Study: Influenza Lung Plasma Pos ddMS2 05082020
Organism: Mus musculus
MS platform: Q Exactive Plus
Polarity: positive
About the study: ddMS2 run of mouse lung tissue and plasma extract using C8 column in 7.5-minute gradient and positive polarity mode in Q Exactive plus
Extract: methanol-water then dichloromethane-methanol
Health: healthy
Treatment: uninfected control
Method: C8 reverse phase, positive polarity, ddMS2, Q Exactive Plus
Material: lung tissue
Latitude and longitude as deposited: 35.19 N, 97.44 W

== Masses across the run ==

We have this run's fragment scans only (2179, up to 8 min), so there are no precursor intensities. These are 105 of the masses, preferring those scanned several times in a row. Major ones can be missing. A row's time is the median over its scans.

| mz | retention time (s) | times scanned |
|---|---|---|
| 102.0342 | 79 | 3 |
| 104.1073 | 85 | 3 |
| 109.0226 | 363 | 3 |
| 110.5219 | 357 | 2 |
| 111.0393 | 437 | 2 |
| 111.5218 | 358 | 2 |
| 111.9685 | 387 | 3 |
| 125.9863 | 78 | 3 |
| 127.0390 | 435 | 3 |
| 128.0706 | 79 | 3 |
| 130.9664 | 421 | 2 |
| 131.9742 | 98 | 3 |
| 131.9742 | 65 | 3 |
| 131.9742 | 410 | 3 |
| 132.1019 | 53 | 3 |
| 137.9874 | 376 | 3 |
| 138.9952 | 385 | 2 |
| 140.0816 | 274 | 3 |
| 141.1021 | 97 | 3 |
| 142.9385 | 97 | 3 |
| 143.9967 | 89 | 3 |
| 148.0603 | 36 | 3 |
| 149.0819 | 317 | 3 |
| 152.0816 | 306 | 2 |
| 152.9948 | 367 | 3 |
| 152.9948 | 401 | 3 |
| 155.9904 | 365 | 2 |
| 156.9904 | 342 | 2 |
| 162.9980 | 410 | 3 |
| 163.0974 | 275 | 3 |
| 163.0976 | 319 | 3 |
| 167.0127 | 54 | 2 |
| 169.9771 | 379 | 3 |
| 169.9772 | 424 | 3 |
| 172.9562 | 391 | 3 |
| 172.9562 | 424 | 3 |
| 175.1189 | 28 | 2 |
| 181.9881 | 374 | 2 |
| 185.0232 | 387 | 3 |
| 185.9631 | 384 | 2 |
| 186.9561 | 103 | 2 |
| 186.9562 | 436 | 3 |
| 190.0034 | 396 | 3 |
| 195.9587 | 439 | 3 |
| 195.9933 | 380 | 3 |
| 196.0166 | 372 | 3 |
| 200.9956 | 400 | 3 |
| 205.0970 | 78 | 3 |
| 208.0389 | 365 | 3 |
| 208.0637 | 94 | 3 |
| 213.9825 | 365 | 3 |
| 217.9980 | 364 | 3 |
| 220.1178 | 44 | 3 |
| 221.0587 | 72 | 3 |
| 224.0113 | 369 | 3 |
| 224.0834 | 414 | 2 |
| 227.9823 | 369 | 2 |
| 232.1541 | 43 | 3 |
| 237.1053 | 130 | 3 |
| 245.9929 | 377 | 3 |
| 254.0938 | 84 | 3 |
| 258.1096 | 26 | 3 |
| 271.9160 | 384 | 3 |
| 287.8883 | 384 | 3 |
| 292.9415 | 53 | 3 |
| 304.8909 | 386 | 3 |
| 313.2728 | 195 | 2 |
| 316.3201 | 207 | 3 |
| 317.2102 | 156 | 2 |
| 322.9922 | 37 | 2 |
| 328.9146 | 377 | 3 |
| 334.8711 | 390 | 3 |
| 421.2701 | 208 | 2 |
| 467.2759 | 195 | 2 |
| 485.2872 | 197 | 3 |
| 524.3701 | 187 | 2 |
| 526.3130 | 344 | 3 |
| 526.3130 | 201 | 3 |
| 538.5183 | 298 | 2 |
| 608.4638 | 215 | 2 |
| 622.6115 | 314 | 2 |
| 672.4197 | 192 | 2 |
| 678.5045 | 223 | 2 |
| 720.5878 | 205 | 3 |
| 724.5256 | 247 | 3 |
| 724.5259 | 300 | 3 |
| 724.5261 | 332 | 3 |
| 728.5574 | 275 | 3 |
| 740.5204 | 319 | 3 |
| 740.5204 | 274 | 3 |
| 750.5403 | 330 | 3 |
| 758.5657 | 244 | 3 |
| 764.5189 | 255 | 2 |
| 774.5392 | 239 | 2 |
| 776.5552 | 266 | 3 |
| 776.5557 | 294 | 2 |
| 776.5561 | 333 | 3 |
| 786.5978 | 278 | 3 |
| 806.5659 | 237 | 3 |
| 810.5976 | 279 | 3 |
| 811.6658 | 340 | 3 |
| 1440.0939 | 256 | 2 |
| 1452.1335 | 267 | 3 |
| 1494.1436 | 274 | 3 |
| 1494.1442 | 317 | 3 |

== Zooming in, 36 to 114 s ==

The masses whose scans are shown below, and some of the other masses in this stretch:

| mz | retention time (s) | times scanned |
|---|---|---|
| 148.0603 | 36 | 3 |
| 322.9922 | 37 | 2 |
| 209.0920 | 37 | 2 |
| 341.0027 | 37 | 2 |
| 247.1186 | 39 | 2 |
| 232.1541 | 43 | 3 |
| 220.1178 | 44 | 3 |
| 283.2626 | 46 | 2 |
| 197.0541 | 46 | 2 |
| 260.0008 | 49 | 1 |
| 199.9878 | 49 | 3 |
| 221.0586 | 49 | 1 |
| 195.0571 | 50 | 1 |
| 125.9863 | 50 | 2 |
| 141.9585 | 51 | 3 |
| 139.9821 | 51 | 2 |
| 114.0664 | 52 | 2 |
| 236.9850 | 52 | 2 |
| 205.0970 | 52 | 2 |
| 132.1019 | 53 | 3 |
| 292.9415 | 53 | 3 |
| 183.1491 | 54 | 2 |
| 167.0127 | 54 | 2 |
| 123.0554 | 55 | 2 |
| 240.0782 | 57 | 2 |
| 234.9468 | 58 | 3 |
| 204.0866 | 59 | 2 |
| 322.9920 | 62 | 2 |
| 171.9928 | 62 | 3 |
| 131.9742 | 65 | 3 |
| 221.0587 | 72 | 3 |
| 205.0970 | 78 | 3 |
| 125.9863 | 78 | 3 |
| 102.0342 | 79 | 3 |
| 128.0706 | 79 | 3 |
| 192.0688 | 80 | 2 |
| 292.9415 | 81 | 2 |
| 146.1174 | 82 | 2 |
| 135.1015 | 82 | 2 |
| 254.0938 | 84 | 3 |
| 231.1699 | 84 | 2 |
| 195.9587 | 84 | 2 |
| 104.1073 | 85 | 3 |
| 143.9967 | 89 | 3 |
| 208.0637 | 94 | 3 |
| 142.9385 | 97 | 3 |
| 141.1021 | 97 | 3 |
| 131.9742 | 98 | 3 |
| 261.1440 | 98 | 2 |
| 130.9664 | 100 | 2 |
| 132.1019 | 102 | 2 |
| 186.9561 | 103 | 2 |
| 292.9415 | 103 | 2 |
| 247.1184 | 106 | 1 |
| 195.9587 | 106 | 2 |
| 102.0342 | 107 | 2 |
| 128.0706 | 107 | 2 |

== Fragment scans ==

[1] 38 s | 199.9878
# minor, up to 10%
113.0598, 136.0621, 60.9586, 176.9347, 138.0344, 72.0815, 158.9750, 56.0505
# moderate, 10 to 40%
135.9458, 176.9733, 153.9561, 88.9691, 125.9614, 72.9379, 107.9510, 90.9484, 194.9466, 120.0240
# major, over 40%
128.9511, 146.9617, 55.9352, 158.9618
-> Reads as inorganic or metal-containing ion.

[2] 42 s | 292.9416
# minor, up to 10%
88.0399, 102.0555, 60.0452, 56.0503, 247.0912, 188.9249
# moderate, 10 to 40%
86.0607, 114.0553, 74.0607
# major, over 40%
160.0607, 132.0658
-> Fragments with one fitting formula: 88.0399 C3H6NO2+, 86.0607 C4H8NO+, 74.0607 C3H8NO+, 60.0452 C2H6NO+, 56.0503 C3H6N+. No formula scored well. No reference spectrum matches.

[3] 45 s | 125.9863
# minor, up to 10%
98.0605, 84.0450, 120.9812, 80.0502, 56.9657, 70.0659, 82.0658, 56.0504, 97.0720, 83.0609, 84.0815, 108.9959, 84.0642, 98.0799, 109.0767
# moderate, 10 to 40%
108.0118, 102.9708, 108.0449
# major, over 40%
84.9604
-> Probably not a sample metabolite as such: calcium adduct ion, CaC3H4NO2+.

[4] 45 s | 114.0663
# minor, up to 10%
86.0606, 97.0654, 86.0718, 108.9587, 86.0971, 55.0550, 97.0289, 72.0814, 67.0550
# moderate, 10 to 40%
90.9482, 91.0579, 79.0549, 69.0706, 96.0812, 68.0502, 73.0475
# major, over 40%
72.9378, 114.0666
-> Tentative composition C4H8N3O+. This scan alone may not settle the call.

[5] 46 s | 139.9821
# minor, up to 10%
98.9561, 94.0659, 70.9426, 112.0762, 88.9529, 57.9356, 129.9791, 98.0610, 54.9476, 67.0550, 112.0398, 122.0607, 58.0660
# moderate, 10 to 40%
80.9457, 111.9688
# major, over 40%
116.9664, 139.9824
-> Reads as inorganic or metal-containing ion.

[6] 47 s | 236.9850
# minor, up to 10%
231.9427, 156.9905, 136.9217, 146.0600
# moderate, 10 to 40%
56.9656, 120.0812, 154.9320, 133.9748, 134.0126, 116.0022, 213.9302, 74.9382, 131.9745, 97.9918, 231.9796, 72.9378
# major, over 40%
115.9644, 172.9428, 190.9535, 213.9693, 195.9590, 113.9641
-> Reads as inorganic or metal-containing ion.

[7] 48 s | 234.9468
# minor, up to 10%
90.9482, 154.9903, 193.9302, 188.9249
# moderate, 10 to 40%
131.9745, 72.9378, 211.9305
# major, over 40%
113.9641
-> Reads as inorganic or metal-containing ion.

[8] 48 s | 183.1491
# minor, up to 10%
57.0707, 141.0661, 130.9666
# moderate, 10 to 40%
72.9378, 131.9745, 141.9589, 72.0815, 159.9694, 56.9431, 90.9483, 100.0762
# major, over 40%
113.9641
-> Reads as inorganic or metal-containing ion.

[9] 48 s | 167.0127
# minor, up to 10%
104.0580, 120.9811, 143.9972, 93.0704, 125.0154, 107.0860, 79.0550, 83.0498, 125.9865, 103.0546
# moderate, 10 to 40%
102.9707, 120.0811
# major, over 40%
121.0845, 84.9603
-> Reads as inorganic or metal-containing ion. This scan alone may not settle the call.

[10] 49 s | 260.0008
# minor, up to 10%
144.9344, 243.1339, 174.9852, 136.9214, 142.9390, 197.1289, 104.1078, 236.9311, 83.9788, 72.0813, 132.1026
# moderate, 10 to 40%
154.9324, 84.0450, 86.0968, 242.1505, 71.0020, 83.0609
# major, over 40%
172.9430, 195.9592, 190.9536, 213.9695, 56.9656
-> Reads as inorganic or metal-containing ion.

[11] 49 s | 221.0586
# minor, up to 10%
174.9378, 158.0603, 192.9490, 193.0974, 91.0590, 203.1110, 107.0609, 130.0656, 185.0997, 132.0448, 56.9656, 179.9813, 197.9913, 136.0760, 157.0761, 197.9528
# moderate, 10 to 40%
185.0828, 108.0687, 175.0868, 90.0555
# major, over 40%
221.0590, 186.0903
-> Tentative composition C10H10ClN4+.
Peak assignments: 107.0609: C6H7N2+ loss of C4H3ClN2; 108.0687: C6H8N2+•; 130.0656: C9H8N+ loss of CH2ClN3; 157.0761: C10H9N2+ loss of HClN2; 158.0603: C8H6N4+•; 185.0828: C10H9N4+ loss of HCl; 186.0903: C10H10N4+•; 221.0590: precursor

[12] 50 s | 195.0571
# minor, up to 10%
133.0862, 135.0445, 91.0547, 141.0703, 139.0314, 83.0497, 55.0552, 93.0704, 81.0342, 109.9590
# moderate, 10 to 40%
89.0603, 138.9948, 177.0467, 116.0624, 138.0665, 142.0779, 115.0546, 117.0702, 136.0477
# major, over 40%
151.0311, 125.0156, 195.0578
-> Tentative composition C11H12ClO+. May be an in-source fragment.
Peak assignments: 91.0547: C7H7+ loss of C4H5ClO; 115.0546: C9H7+ loss of C2H5ClO; 116.0624: C9H8+•; 117.0702: C9H9+ loss of C2H3ClO; 125.0156: C7H6Cl+ loss of C4H6O; 138.9948: C7H4ClO+ loss of C4H8; 141.0703: C11H9+; 142.0779: C11H10+•; 151.0311: C9H8Cl+ loss of C2H4O; 177.0467: C11H10Cl+ loss of H2O; 195.0578: precursor

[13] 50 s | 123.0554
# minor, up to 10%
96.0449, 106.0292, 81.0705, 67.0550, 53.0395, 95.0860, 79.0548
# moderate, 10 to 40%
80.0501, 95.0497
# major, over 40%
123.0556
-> Tentatively Nicotinamide, NC(=O)c1cccnc1 or a related isomer (C6H6N2O, [M+H]+). Likely class: Pyridines and derivatives.
Peak assignments: 53.0395: C4H5+ loss of C2H2N2O; 67.0550: C5H7+ loss of CN2O; 80.0501: C5H6N+ loss of HNCO; 96.0449: C5H6NO+ loss of HCN; 106.0292: C6H4NO+ loss of NH3; 123.0556: precursor
Structure candidates for C6H6N2O [M+H]+, most likely first: Nicotinamide, NC(=O)c1cccnc1 48%; none of these 52%

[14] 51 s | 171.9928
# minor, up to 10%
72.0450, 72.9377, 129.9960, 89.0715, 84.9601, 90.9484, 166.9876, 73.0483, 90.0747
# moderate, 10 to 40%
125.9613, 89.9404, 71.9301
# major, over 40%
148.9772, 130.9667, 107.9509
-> Reads as inorganic or metal-containing ion.

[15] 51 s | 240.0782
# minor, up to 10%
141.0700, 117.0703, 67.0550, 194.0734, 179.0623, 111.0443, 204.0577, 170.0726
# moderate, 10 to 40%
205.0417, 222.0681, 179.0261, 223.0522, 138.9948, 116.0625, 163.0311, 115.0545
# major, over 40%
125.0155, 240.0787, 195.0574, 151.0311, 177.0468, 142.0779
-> [M+H]+ of C12H14ClNO2, probably Hydroxynorketamine, NC1(c2ccccc2Cl)CCCC(O)C1=O. Likely class: Benzene and substituted derivatives.
Peak assignments: 67.0550: C5H7+ loss of C7H8ClNO2; 111.0443: C6H7O2+ loss of C6H8ClN; 115.0545: C9H7+ loss of C3H8ClNO2; 116.0625: C9H8+•; 117.0703: C9H9+ loss of C3H6ClNO2; 125.0155: C7H6Cl+ chlorobenzyl; 138.9948: C7H4ClO+ loss of C5H11NO; 141.0700: C11H9+; 142.0779: C11H10+•; 151.0311: C9H8Cl+ loss of C3H7NO2; 163.0311: C10H8Cl+ loss of C2H7NO2; 177.0468: C11H10Cl+ loss of CH5NO2; 179.0261: C10H8ClO+ loss of C2H7NO; 179.0623: C11H12Cl+ loss of CH3NO2; 194.0734: C11H13ClN+ loss of CH2O2; 195.0574: C11H12ClO+ loss of CH3NO; 204.0577: C12H11ClN+ loss of 2 H2O; 205.0417: C12H10ClO+ loss of H2O + NH3; 222.0681: C12H13ClNO+ loss of H2O; 223.0522: C12H12ClO2+ loss of NH3; 240.0787: precursor
Structure candidates for C12H14ClNO2 [M+H]+, most likely first: Hydroxynorketamine, NC1(c2ccccc2Cl)CCCC(O)C1=O 72%; 2-amino-2-(2-chlorophenyl)-5-hydroxycyclohexan-1-one, NC1(c2ccccc2Cl)CCC(O)CC1=O 5%; none of these 23%

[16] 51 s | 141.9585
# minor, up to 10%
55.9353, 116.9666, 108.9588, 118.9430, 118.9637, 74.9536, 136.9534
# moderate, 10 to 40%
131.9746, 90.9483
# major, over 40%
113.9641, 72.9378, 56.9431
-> Reads as inorganic or metal-containing ion.

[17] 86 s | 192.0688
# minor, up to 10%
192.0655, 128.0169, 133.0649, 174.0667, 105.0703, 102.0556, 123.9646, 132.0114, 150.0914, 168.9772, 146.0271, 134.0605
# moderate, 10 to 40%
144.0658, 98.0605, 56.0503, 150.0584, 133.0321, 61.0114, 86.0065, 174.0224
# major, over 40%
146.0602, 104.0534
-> [M+H]+ of C7H13NO3S, probably N-acetyl-dl-methionine, CSCCC(NC(C)=O)C(=O)O. Likely class: Carboxylic acids and derivatives.
Peak assignments: 56.0503: C3H6N+ loss of C4H8O3S; 61.0114: C2H5S+ loss of C5H9NO3; 86.0065: C3H4NS+ loss of C4H10O3; 98.0605: C5H8NO+ loss of C2H6O2S; 102.0556: C4H8NO2+ loss of C3H6OS; 104.0534: C4H10NS+ loss of C3H4O3; 128.0169: C5H6NOS+; 132.0114: C4H6NO2S+ loss of C3H8O; 133.0321: C5H9O2S+ (piece *C(CCSC)C(=O)O); 144.0658: C6H10NO3+ loss of CH4S; 150.0584: C5H12NO2S+ loss of C2H2O
Structure candidates for C7H13NO3S [M+H]+, most likely first: N-acetyl-dl-methionine, CSCCC(NC(C)=O)C(=O)O 87%; none of these 13%

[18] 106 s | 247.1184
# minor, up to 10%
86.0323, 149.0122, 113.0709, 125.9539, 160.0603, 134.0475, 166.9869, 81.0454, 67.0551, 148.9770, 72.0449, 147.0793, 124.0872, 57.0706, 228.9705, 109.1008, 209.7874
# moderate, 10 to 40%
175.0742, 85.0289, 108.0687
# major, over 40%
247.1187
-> Formula candidates: C12H15N4O2+, score 0.75. If C12H15N4O2+: peaks explained: 124.0872 C6H10N3+, 113.0709 C5H9N2O+, 109.1008 C8H13+, 85.0289 C4H5O2+, 81.0454 C4H5N2+, 72.0449 C3H6NO+, 67.0551 C5H7+, 57.0706 C4H9+. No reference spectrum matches.

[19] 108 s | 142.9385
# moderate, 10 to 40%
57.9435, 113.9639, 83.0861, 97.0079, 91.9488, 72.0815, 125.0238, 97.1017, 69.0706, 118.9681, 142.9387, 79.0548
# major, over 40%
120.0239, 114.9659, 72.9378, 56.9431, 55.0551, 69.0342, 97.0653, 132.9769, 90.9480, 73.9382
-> No formula scored well. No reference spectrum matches.

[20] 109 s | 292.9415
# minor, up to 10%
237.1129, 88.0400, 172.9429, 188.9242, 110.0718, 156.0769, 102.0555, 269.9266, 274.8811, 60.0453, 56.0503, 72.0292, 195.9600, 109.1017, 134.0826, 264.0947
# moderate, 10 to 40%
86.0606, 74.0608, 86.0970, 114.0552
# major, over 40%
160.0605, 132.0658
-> Fragments with one fitting formula: 88.0400 C3H6NO2+, 86.0970 C5H12N+, 86.0606 C4H8NO+, 74.0608 C3H8NO+. No formula scored well. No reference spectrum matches.

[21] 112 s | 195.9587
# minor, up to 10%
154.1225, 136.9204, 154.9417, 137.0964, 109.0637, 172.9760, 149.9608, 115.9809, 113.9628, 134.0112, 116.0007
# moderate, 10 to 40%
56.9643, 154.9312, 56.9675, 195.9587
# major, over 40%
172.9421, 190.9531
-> Reads as inorganic or metal-containing ion.

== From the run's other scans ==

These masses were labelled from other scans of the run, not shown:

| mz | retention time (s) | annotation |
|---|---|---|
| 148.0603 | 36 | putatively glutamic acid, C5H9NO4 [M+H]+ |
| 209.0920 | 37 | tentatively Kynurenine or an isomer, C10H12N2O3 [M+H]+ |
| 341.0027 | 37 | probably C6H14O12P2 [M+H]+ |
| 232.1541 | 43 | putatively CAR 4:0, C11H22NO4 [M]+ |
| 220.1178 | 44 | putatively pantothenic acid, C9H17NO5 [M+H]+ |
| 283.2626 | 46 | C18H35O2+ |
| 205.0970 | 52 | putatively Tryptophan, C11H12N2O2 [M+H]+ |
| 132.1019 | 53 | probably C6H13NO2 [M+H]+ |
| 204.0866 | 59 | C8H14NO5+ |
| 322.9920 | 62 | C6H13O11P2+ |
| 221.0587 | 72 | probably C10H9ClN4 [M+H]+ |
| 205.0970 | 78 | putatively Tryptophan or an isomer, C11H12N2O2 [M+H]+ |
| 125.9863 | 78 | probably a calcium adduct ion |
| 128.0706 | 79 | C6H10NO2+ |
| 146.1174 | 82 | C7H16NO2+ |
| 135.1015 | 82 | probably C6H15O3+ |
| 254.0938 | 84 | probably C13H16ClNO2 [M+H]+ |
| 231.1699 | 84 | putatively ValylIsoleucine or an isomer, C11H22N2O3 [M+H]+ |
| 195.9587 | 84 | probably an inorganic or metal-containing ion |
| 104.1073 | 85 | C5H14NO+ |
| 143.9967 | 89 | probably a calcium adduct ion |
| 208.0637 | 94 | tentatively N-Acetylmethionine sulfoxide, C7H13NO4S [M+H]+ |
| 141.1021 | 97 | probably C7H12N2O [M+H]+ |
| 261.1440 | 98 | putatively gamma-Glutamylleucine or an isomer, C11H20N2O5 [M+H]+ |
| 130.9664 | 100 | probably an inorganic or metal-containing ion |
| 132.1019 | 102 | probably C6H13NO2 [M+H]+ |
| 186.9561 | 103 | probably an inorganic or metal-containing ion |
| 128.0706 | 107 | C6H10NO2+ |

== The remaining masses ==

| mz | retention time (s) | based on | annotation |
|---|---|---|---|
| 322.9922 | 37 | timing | probably [M+H-H2O]+ of the molecule that gives 341.0027 (C6H14O12P2) |
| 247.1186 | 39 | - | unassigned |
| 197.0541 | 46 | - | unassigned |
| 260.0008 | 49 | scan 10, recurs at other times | probably an inorganic or metal-containing ion (perhaps background, or a peak's tail) |
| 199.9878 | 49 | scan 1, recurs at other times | probably an inorganic or metal-containing ion (perhaps background, or a peak's tail) |
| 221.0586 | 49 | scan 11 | tentatively C10H10ClN4+ |
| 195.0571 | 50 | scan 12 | tentatively C11H12ClO+ |
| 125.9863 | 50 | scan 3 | probably a calcium adduct ion |
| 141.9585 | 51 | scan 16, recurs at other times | probably an inorganic or metal-containing ion (perhaps background, or a peak's tail) |
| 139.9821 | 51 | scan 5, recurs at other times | probably an inorganic or metal-containing ion (perhaps background, or a peak's tail) |
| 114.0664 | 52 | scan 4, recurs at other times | tentatively C4H8N3O+ (perhaps background, or a peak's tail) |
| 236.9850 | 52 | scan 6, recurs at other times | probably an inorganic or metal-containing ion (perhaps background, or a peak's tail) |
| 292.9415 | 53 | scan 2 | unassigned |
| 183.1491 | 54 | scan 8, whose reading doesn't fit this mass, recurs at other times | unassigned (perhaps background, or a peak's tail) |
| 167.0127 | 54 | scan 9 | probably an inorganic or metal-containing ion |
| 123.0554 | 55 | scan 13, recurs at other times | tentatively Nicotinamide or an isomer, C6H6N2O [M+H]+ (perhaps background, or a peak's tail) |
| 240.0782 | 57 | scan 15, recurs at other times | likely Hydroxynorketamine, C12H14ClNO2 [M+H]+ (perhaps background, or a peak's tail) |
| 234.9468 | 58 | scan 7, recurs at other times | probably an inorganic or metal-containing ion (perhaps background, or a peak's tail) |
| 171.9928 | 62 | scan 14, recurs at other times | probably an inorganic or metal-containing ion (perhaps background, or a peak's tail) |
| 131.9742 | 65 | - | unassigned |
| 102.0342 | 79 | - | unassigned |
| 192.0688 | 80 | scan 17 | likely N-acetyl-dl-methionine, C7H13NO3S [M+H]+ |
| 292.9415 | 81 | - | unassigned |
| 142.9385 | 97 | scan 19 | unassigned |
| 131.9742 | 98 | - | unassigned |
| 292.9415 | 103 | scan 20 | unassigned |
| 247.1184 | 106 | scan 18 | unassigned |
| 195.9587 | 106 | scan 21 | probably an inorganic or metal-containing ion |
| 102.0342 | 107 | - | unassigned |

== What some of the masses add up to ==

- At 37 s, 2 masses probably come from one molecule, C6H14O12P2: 341.0027 [M+H]+ and 322.9922 [M+H-H2O]+.